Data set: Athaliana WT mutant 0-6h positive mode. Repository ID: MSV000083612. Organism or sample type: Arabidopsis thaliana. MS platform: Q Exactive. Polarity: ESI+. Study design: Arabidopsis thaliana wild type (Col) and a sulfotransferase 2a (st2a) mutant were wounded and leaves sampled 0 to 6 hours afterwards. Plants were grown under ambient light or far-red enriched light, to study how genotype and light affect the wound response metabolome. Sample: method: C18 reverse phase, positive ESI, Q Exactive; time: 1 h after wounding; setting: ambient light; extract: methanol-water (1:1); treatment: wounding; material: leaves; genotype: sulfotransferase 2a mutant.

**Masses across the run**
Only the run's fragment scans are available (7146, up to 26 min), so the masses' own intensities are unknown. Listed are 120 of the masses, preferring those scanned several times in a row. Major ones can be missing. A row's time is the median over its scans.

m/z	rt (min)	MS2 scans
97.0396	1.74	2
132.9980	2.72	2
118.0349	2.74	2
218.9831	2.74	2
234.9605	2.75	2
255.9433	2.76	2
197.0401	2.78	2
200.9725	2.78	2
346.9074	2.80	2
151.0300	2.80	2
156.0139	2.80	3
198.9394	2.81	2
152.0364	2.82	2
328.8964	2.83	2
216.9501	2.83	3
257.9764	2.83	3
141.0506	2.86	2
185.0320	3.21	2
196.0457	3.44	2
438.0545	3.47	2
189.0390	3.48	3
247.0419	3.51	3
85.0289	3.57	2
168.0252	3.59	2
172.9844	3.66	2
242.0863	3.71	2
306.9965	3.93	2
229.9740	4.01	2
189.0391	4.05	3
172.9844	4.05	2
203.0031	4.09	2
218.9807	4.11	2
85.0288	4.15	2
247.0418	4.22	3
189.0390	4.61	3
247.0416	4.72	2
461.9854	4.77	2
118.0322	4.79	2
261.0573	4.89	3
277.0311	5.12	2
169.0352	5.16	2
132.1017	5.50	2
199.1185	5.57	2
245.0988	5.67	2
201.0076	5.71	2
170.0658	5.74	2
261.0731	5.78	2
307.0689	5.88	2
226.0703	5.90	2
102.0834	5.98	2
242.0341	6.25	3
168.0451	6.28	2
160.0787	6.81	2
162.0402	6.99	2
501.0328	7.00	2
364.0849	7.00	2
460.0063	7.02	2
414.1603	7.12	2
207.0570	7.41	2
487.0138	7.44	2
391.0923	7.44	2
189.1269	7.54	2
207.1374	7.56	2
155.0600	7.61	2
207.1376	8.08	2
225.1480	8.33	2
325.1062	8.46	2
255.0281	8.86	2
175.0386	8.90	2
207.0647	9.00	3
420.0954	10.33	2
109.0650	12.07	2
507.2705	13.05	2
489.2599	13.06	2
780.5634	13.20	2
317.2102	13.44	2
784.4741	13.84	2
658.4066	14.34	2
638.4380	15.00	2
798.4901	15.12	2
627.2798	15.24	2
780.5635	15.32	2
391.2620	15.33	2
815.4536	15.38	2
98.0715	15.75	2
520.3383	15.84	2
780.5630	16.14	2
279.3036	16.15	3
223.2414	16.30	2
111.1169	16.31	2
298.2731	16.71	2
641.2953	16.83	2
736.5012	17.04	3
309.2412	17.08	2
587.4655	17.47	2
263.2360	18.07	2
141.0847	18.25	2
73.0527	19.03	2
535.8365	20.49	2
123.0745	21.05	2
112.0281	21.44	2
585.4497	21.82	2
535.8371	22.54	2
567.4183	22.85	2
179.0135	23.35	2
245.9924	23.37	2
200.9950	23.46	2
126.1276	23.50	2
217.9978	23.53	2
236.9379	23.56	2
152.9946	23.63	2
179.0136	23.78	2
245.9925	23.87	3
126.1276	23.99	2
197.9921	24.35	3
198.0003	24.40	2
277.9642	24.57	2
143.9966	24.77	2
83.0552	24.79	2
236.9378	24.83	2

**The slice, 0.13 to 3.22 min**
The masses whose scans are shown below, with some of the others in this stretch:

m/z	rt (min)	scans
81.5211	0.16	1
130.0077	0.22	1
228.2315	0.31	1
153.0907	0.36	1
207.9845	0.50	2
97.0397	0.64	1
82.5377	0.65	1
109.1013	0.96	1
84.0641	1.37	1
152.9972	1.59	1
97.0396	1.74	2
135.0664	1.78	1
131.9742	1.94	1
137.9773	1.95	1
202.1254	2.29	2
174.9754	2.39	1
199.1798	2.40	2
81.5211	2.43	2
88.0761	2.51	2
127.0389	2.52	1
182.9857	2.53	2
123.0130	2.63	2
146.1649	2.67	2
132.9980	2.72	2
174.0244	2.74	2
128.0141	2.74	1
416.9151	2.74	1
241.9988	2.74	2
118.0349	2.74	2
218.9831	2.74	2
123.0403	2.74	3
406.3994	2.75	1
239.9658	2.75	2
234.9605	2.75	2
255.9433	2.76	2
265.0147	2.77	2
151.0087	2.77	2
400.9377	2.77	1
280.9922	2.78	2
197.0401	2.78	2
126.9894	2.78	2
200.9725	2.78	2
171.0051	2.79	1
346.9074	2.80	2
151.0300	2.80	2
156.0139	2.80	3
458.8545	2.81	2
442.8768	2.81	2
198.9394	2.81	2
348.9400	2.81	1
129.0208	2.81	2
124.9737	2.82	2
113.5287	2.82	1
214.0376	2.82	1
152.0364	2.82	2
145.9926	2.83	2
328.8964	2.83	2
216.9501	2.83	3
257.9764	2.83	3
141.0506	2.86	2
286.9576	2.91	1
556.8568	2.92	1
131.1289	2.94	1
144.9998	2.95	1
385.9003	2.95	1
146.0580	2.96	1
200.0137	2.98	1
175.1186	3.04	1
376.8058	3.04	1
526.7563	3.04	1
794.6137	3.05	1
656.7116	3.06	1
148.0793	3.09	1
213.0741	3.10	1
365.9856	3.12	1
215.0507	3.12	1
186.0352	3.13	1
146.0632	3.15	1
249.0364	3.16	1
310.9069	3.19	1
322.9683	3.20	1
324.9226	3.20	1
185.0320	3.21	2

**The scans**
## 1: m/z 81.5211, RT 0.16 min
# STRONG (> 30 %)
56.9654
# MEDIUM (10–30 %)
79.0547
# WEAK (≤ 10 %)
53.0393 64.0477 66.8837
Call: Not annotated.

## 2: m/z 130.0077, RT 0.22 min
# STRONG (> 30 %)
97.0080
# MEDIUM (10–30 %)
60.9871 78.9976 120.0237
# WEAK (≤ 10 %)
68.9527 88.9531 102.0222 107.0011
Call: Reads as aluminium adduct ion (AlC3H5NO3+). Estimated probability 0.52.

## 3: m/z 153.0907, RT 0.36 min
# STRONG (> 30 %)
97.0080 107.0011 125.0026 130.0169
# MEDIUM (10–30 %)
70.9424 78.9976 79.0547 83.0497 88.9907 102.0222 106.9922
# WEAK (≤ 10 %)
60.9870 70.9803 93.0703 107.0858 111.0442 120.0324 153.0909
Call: Tentative composition C9H13O2+. The call may need more than this one scan. Much of the strong signal is not assigned to this ion.

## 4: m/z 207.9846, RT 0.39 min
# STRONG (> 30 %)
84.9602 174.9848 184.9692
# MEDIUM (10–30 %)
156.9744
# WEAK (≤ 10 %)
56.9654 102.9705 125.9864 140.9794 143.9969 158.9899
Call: Likely inorganic or metal-containing ion. Estimated probability 0.80.

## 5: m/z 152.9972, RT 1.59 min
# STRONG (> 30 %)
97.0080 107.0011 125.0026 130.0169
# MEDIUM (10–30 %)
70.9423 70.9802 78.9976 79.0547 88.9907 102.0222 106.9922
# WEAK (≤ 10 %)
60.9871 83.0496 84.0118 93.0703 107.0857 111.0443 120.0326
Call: Reads as aluminium adduct ion (AlC3H5NO3Na+). Estimated probability 0.57.

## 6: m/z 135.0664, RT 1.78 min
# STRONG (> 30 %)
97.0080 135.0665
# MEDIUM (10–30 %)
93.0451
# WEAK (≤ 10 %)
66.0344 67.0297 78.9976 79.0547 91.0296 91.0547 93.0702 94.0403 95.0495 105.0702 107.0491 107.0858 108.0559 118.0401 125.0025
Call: C6H7N4+; most likely C6H6N4 as [M+H]+. No structure assigned.

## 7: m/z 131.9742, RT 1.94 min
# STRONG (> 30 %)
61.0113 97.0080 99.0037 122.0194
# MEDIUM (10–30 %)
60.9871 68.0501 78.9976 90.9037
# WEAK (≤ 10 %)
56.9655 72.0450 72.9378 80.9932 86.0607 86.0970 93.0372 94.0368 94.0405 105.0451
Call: Unassigned.

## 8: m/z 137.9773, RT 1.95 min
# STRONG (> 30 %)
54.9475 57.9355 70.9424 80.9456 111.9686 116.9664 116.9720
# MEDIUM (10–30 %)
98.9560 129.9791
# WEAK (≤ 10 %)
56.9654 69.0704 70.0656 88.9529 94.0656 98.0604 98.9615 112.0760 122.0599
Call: Likely inorganic or metal-containing ion. Estimated probability 0.80.

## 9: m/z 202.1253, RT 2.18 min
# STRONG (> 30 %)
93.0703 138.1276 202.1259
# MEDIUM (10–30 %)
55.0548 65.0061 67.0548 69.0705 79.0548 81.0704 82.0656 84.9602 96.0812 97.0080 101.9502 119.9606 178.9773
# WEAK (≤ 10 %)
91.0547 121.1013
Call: [M+H]+ of C10H19NOS; probably 9-methanesulfinylnonanenitrile, C[S+]([O-])CCCCCCCCC#N or a near isomer. Estimated probability 0.78.
Peaks: 55.0548 C4H7+ (C6H13NOS lost) | 65.0061 CH5OS+ (C9H15N lost) | 67.0548 C5H7+ (C5H13NOS lost) | 69.0705 C5H9+ (C5H11NOS lost) | 79.0548 C6H7+ | 81.0704 C6H9+ (C4H11NOS lost) | 82.0656 C5H8N+ (C5H12OS lost) | 91.0547 C7H7+ | 93.0703 C7H9+ | 96.0812 C6H10N+ (C4H10OS lost) | 121.1013 C9H13+ | 138.1276 C9H16N+ (CH4OS lost) | 202.1259 precursor
Ranked candidates for C10H19NOS [M+H]+: 9-methanesulfinylnonanenitrile, C[S+]([O-])CCCCCCCCC#N 0.35 | not listed 0.65

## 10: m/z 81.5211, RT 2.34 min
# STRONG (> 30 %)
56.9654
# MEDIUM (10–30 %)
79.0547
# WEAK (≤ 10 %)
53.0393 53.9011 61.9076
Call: Unknown.

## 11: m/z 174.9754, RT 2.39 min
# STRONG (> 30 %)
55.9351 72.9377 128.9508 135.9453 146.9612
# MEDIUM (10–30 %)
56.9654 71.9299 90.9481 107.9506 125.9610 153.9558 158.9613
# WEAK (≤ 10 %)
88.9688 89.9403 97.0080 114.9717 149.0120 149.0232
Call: Likely inorganic or metal-containing ion. Estimated probability 0.80.

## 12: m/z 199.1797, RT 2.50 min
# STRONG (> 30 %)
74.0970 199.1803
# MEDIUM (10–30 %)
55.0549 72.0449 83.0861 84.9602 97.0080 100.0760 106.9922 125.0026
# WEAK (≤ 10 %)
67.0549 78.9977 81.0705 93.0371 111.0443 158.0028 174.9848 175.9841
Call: C11H23N2O+; most likely C11H22N2O as [M+H]+. No structure assigned. Estimated probability 0.81.
Peaks: 55.0549 C4H7+ (C7H16N2O lost) | 67.0549 C5H7+ (C6H16N2O lost) | 72.0449 C3H6NO+ (C8H17N lost) | 74.0970 C4H12N+ (C7H11NO lost) | 81.0705 C6H9+ (C5H14N2O lost) | 83.0861 C6H11+ (C5H12N2O lost) | 100.0760 C5H10NO+ (C6H13N lost) | 199.1803 precursor
Ranked candidates for C11H22N2O [M+H]+: 3-cyclohexyl-1,1-diethylurea, CCN(CC)C(=O)NC1CCCCC1 0.14 | not listed 0.86

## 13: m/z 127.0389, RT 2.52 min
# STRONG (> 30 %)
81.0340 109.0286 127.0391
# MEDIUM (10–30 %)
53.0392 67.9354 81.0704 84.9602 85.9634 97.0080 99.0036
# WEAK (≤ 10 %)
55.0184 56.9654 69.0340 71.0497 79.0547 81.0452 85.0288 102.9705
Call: Ion formula C6H7O3+; adduct and structure open. Estimated probability 0.99.
Peaks: 53.0392 C4H5+ (C2H2O3 lost) | 55.0184 C3H3O+ (C3H4O2 lost) | 69.0340 C4H5O+ (C2H2O2 lost) | 71.0497 C4H7O+ (C2O2 lost) | 81.0340 C5H5O+ (CH2O2 lost) | 85.0288 C4H5O2+ (C2H2O lost) | 109.0286 C6H5O2+ (H2O lost) | 127.0391 precursor

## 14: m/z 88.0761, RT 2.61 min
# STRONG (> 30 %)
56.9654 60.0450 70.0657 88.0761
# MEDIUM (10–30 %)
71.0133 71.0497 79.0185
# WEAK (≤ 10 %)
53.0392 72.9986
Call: C4H10NO+; most likely C4H9NO as [M+H]+. No structure assigned. Estimated probability 0.91.
Peaks: 53.0392 C4H5+ (H2O + NH3 lost) | 60.0450 C2H6NO+ (C2H4 lost) | 70.0657 C4H8N+ (H2O lost) | 71.0497 C4H7O+ (NH3 lost) | 88.0761 precursor
Ranked candidates for C4H9NO [M+H]+: N-ethylacetamide, CCNC(C)=O 0.41 | 3-methylazetidin-2-ol, CC1CNC1O 0.06 | 1-methylazetidin-2-ol, CN1CCC1O 0.06 | 2-methylazetidin-2-ol, CC1(O)CCN1 0.04 | not listed 0.43

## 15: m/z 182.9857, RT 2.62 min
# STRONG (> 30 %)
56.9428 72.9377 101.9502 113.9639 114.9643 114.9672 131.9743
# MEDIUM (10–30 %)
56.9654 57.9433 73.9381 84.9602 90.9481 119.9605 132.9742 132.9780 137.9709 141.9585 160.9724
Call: Likely inorganic or metal-containing ion. Estimated probability 0.80.

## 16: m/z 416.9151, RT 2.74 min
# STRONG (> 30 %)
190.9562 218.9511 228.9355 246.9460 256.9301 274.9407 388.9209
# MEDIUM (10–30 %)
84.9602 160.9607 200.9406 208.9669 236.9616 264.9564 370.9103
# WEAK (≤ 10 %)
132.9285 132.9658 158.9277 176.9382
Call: Likely inorganic or metal-containing ion. Estimated probability 0.80.

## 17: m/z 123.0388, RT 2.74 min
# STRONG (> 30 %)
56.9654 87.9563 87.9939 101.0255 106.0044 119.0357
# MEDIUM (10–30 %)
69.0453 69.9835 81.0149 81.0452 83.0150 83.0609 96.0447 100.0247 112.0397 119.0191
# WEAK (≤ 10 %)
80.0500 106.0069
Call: Unassigned.

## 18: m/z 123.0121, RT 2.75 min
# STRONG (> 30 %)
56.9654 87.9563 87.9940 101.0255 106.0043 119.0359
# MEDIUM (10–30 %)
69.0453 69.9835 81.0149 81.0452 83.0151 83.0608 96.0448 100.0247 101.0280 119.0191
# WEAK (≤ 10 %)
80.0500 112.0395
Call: No annotation.

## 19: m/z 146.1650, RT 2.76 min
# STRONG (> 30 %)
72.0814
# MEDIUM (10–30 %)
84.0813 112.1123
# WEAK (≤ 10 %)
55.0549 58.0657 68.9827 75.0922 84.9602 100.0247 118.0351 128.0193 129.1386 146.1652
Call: Putatively spermidine (C7H19N3, [M+H]+): NCCCCNCCCN.
Peaks: 55.0549 C4H7+ | 58.0657 C3H8N+ (C4H12N2 lost) | 72.0814 C4H10N+ from *CCCCN | 75.0922 C3H11N2+ (C4H9N lost) | 129.1386 C7H17N2+ (NH3 lost) | 146.1652 precursor

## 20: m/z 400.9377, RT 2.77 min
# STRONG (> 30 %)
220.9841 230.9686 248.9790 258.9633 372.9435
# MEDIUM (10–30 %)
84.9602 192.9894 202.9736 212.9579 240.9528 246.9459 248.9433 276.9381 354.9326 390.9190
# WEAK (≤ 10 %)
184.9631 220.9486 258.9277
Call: Likely inorganic or metal-containing ion. Estimated probability 0.80.

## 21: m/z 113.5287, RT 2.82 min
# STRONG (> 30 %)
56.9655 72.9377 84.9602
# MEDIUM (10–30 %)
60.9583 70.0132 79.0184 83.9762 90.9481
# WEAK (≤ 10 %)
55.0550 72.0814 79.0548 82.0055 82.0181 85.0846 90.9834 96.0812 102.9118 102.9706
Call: Not annotated.

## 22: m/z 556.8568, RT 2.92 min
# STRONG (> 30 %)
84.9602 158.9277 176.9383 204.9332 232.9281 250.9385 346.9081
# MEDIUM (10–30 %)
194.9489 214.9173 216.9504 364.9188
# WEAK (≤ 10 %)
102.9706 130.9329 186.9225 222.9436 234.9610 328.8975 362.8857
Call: Likely inorganic or metal-containing ion. Estimated probability 0.80.

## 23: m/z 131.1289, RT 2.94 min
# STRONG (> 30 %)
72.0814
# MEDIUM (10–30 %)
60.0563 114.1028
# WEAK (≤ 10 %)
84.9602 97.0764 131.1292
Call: [M+H]+ of C5H14N4; probably Agmatine, N=C(N)NCCCCN or a near isomer. Estimated probability 0.87. Class: Organonitrogen compounds.
Peaks: 72.0814 C4H10N+ (CH5N3 lost) | 114.1028 C5H12N3+ (NH3 lost) | 131.1292 precursor
Ranked candidates for C5H14N4 [M+H]+: Agmatine, N=C(N)NCCCCN 0.47 | not listed 0.53

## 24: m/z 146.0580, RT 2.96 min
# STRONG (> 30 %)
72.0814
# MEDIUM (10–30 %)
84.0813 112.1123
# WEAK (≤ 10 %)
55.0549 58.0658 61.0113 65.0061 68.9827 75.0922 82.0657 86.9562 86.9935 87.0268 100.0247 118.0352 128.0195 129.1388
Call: Small ions: 58.0658 C3H8N+, 55.0549 C4H7+.

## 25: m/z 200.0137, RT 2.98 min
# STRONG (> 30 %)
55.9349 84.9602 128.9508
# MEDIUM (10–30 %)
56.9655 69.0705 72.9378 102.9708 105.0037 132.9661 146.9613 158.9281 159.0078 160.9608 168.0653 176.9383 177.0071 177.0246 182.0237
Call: Likely inorganic or metal-containing ion. Estimated probability 0.65.

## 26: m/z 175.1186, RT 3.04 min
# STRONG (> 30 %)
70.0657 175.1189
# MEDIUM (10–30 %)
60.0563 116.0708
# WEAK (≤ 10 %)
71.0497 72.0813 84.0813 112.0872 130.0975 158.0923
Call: C6H14N4O2, seen as [M+H]+. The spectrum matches Arginine, C(N)(CCCNC(=N)N)C(=O)O (MSI level 2).
Peaks: 70.0657 C4H8N+ (C2H7N3O2 lost) | 71.0497 C4H7O+ (C2H8N4O lost) | 72.0813 C4H10N+ (C2H5N3O2 lost) | 112.0872 C5H10N3+ (CH5NO2 lost) | 116.0708 C5H10NO2+ from *CCCC(N)C(=O)O | 130.0975 C5H12N3O+ (CH3NO lost) | 158.0923 C6H12N3O2+ (NH3 lost) | 175.1189 precursor

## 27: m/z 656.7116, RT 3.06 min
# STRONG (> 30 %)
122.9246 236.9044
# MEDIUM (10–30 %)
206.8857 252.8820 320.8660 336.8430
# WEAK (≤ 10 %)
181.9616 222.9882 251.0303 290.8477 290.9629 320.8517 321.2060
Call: Likely inorganic or metal-containing ion. Estimated probability 0.80.

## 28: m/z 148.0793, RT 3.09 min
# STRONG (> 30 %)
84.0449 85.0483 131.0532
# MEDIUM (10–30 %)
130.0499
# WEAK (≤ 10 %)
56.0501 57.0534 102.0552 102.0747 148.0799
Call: Mass differences fit NH3 to 131.0532. Small ions: 56.0501 C3H6N+.

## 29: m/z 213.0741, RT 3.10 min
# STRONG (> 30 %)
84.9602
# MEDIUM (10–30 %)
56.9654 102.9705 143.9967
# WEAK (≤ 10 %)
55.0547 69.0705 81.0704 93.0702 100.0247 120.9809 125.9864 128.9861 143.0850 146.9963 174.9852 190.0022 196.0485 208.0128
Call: Appears at about the same time as scan 26, and the two masses fit one molecule, C6H14N4O2, as [M+H]+ there and [M+K]+ here. The ion is then C6H14KN4O2+.

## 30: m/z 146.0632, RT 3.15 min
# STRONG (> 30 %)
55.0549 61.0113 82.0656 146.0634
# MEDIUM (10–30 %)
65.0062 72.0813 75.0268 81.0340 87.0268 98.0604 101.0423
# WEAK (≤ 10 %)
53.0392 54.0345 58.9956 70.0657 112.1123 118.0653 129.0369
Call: Ion formula C6H12NOS+; adduct and structure open. Estimated probability 1.00.
Peaks: 53.0392 C4H5+ (C2H7NOS lost) | 54.0345 C3H4N+ (C3H8OS lost) | 55.0549 C4H7+ (C2H5NOS lost) | 58.9956 C2H3S+ (C4H9NO lost) | 61.0113 C2H5S+ (C4H7NO lost) | 65.0062 CH5OS+ (C5H7N lost) | 70.0657 C4H8N+ (C2H4OS lost) | 72.0813 C4H10N+ (C2H2OS lost) | 75.0268 C3H7S+ (C3H5NO lost) | 81.0340 C5H5O+ | 82.0656 C5H8N+ (CH4OS lost) | 87.0268 C4H7S+ (C2H5NO lost) | 98.0604 C5H8NO+ (CH4S lost) | 101.0423 C5H9S+ (CH3NO lost) | 129.0369 C6H9OS+ (NH3 lost) | 146.0634 precursor

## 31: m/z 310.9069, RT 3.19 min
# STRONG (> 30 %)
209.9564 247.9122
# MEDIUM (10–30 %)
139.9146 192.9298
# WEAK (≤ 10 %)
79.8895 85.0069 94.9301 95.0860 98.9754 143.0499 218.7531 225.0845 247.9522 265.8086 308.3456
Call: Likely inorganic or metal-containing ion. Estimated probability 0.80.

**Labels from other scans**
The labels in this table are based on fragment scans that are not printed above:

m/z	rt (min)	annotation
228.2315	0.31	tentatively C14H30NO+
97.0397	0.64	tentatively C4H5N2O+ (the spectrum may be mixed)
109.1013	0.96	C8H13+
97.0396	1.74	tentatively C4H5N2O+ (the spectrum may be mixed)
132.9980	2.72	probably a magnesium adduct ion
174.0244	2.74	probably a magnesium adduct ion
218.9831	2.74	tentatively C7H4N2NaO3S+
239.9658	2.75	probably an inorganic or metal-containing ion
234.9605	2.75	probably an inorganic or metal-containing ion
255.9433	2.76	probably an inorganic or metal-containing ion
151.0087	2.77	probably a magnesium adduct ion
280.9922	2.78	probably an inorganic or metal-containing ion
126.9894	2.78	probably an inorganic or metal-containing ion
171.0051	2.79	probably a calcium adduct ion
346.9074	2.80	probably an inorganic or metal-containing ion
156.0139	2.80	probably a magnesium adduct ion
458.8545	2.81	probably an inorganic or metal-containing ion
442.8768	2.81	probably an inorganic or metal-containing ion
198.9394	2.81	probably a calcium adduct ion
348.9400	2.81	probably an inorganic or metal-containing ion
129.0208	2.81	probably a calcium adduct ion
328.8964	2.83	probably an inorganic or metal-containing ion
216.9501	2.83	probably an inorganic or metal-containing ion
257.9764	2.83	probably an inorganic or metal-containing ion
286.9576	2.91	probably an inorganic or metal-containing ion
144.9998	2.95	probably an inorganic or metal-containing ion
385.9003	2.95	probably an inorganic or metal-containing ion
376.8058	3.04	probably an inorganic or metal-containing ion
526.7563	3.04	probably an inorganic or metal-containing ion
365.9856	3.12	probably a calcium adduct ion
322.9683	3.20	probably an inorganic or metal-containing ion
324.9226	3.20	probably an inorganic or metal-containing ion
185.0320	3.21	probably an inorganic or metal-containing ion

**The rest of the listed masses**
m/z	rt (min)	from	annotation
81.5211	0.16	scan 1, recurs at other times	no label (perhaps background, or a peak's tail)
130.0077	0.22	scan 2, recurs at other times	probably an aluminium adduct ion (perhaps background, or a peak's tail)
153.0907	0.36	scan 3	tentatively C9H13O2+ (the spectrum may be mixed)
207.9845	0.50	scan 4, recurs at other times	probably an inorganic or metal-containing ion (perhaps background, or a peak's tail)
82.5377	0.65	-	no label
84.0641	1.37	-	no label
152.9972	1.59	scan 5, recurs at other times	probably an aluminium adduct ion (perhaps background, or a peak's tail)
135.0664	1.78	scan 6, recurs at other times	probably C6H6N4 [M+H]+ (perhaps background, or a peak's tail)
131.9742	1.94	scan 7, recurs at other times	no label (perhaps background, or a peak's tail)
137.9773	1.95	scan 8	probably an inorganic or metal-containing ion
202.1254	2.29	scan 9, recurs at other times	likely 9-methanesulfinylnonanenitrile or an isomer, C10H19NOS [M+H]+ (perhaps background, or a peak's tail)
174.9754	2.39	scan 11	probably an inorganic or metal-containing ion
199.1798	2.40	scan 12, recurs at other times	probably C11H22N2O [M+H]+ (perhaps background, or a peak's tail)
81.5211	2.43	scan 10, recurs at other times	no label (perhaps background, or a peak's tail)
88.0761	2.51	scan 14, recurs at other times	probably C4H9NO [M+H]+ (perhaps background, or a peak's tail)
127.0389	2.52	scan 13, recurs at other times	C6H7O3+ (perhaps background, or a peak's tail)
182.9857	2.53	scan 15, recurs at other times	probably an inorganic or metal-containing ion (perhaps background, or a peak's tail)
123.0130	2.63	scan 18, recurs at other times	no label (perhaps background, or a peak's tail)
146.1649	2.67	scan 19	putatively spermidine, C7H19N3 [M+H]+
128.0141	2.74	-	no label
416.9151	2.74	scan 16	probably an inorganic or metal-containing ion
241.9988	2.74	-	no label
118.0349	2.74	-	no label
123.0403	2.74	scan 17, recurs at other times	no label (perhaps background, or a peak's tail)
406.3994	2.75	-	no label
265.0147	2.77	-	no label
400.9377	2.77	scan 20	probably an inorganic or metal-containing ion
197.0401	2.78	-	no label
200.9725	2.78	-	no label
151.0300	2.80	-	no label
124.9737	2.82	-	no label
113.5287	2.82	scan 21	no label
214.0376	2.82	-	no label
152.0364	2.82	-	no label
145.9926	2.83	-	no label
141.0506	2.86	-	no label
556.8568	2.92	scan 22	probably an inorganic or metal-containing ion
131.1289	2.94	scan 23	likely Agmatine or an isomer, C5H14N4 [M+H]+
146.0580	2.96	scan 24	no label
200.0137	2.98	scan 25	probably an inorganic or metal-containing ion
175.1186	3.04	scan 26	putatively Arginine, C6H14N4O2 [M+H]+
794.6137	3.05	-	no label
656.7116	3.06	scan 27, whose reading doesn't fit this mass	no label
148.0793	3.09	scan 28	no label
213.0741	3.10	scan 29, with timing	probably [M+K]+ of the molecule that gives 175.1186 (putatively Arginine)
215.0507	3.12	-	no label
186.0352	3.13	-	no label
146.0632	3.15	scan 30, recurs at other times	C6H12NOS+ (perhaps background, or a peak's tail)
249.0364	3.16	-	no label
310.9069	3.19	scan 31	probably an inorganic or metal-containing ion

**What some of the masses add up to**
- At 3.04 min, 2 masses probably come from one molecule, putatively Arginine (C6H14N4O2): 175.1186 [M+H]+ and 213.0741 [M+K]+.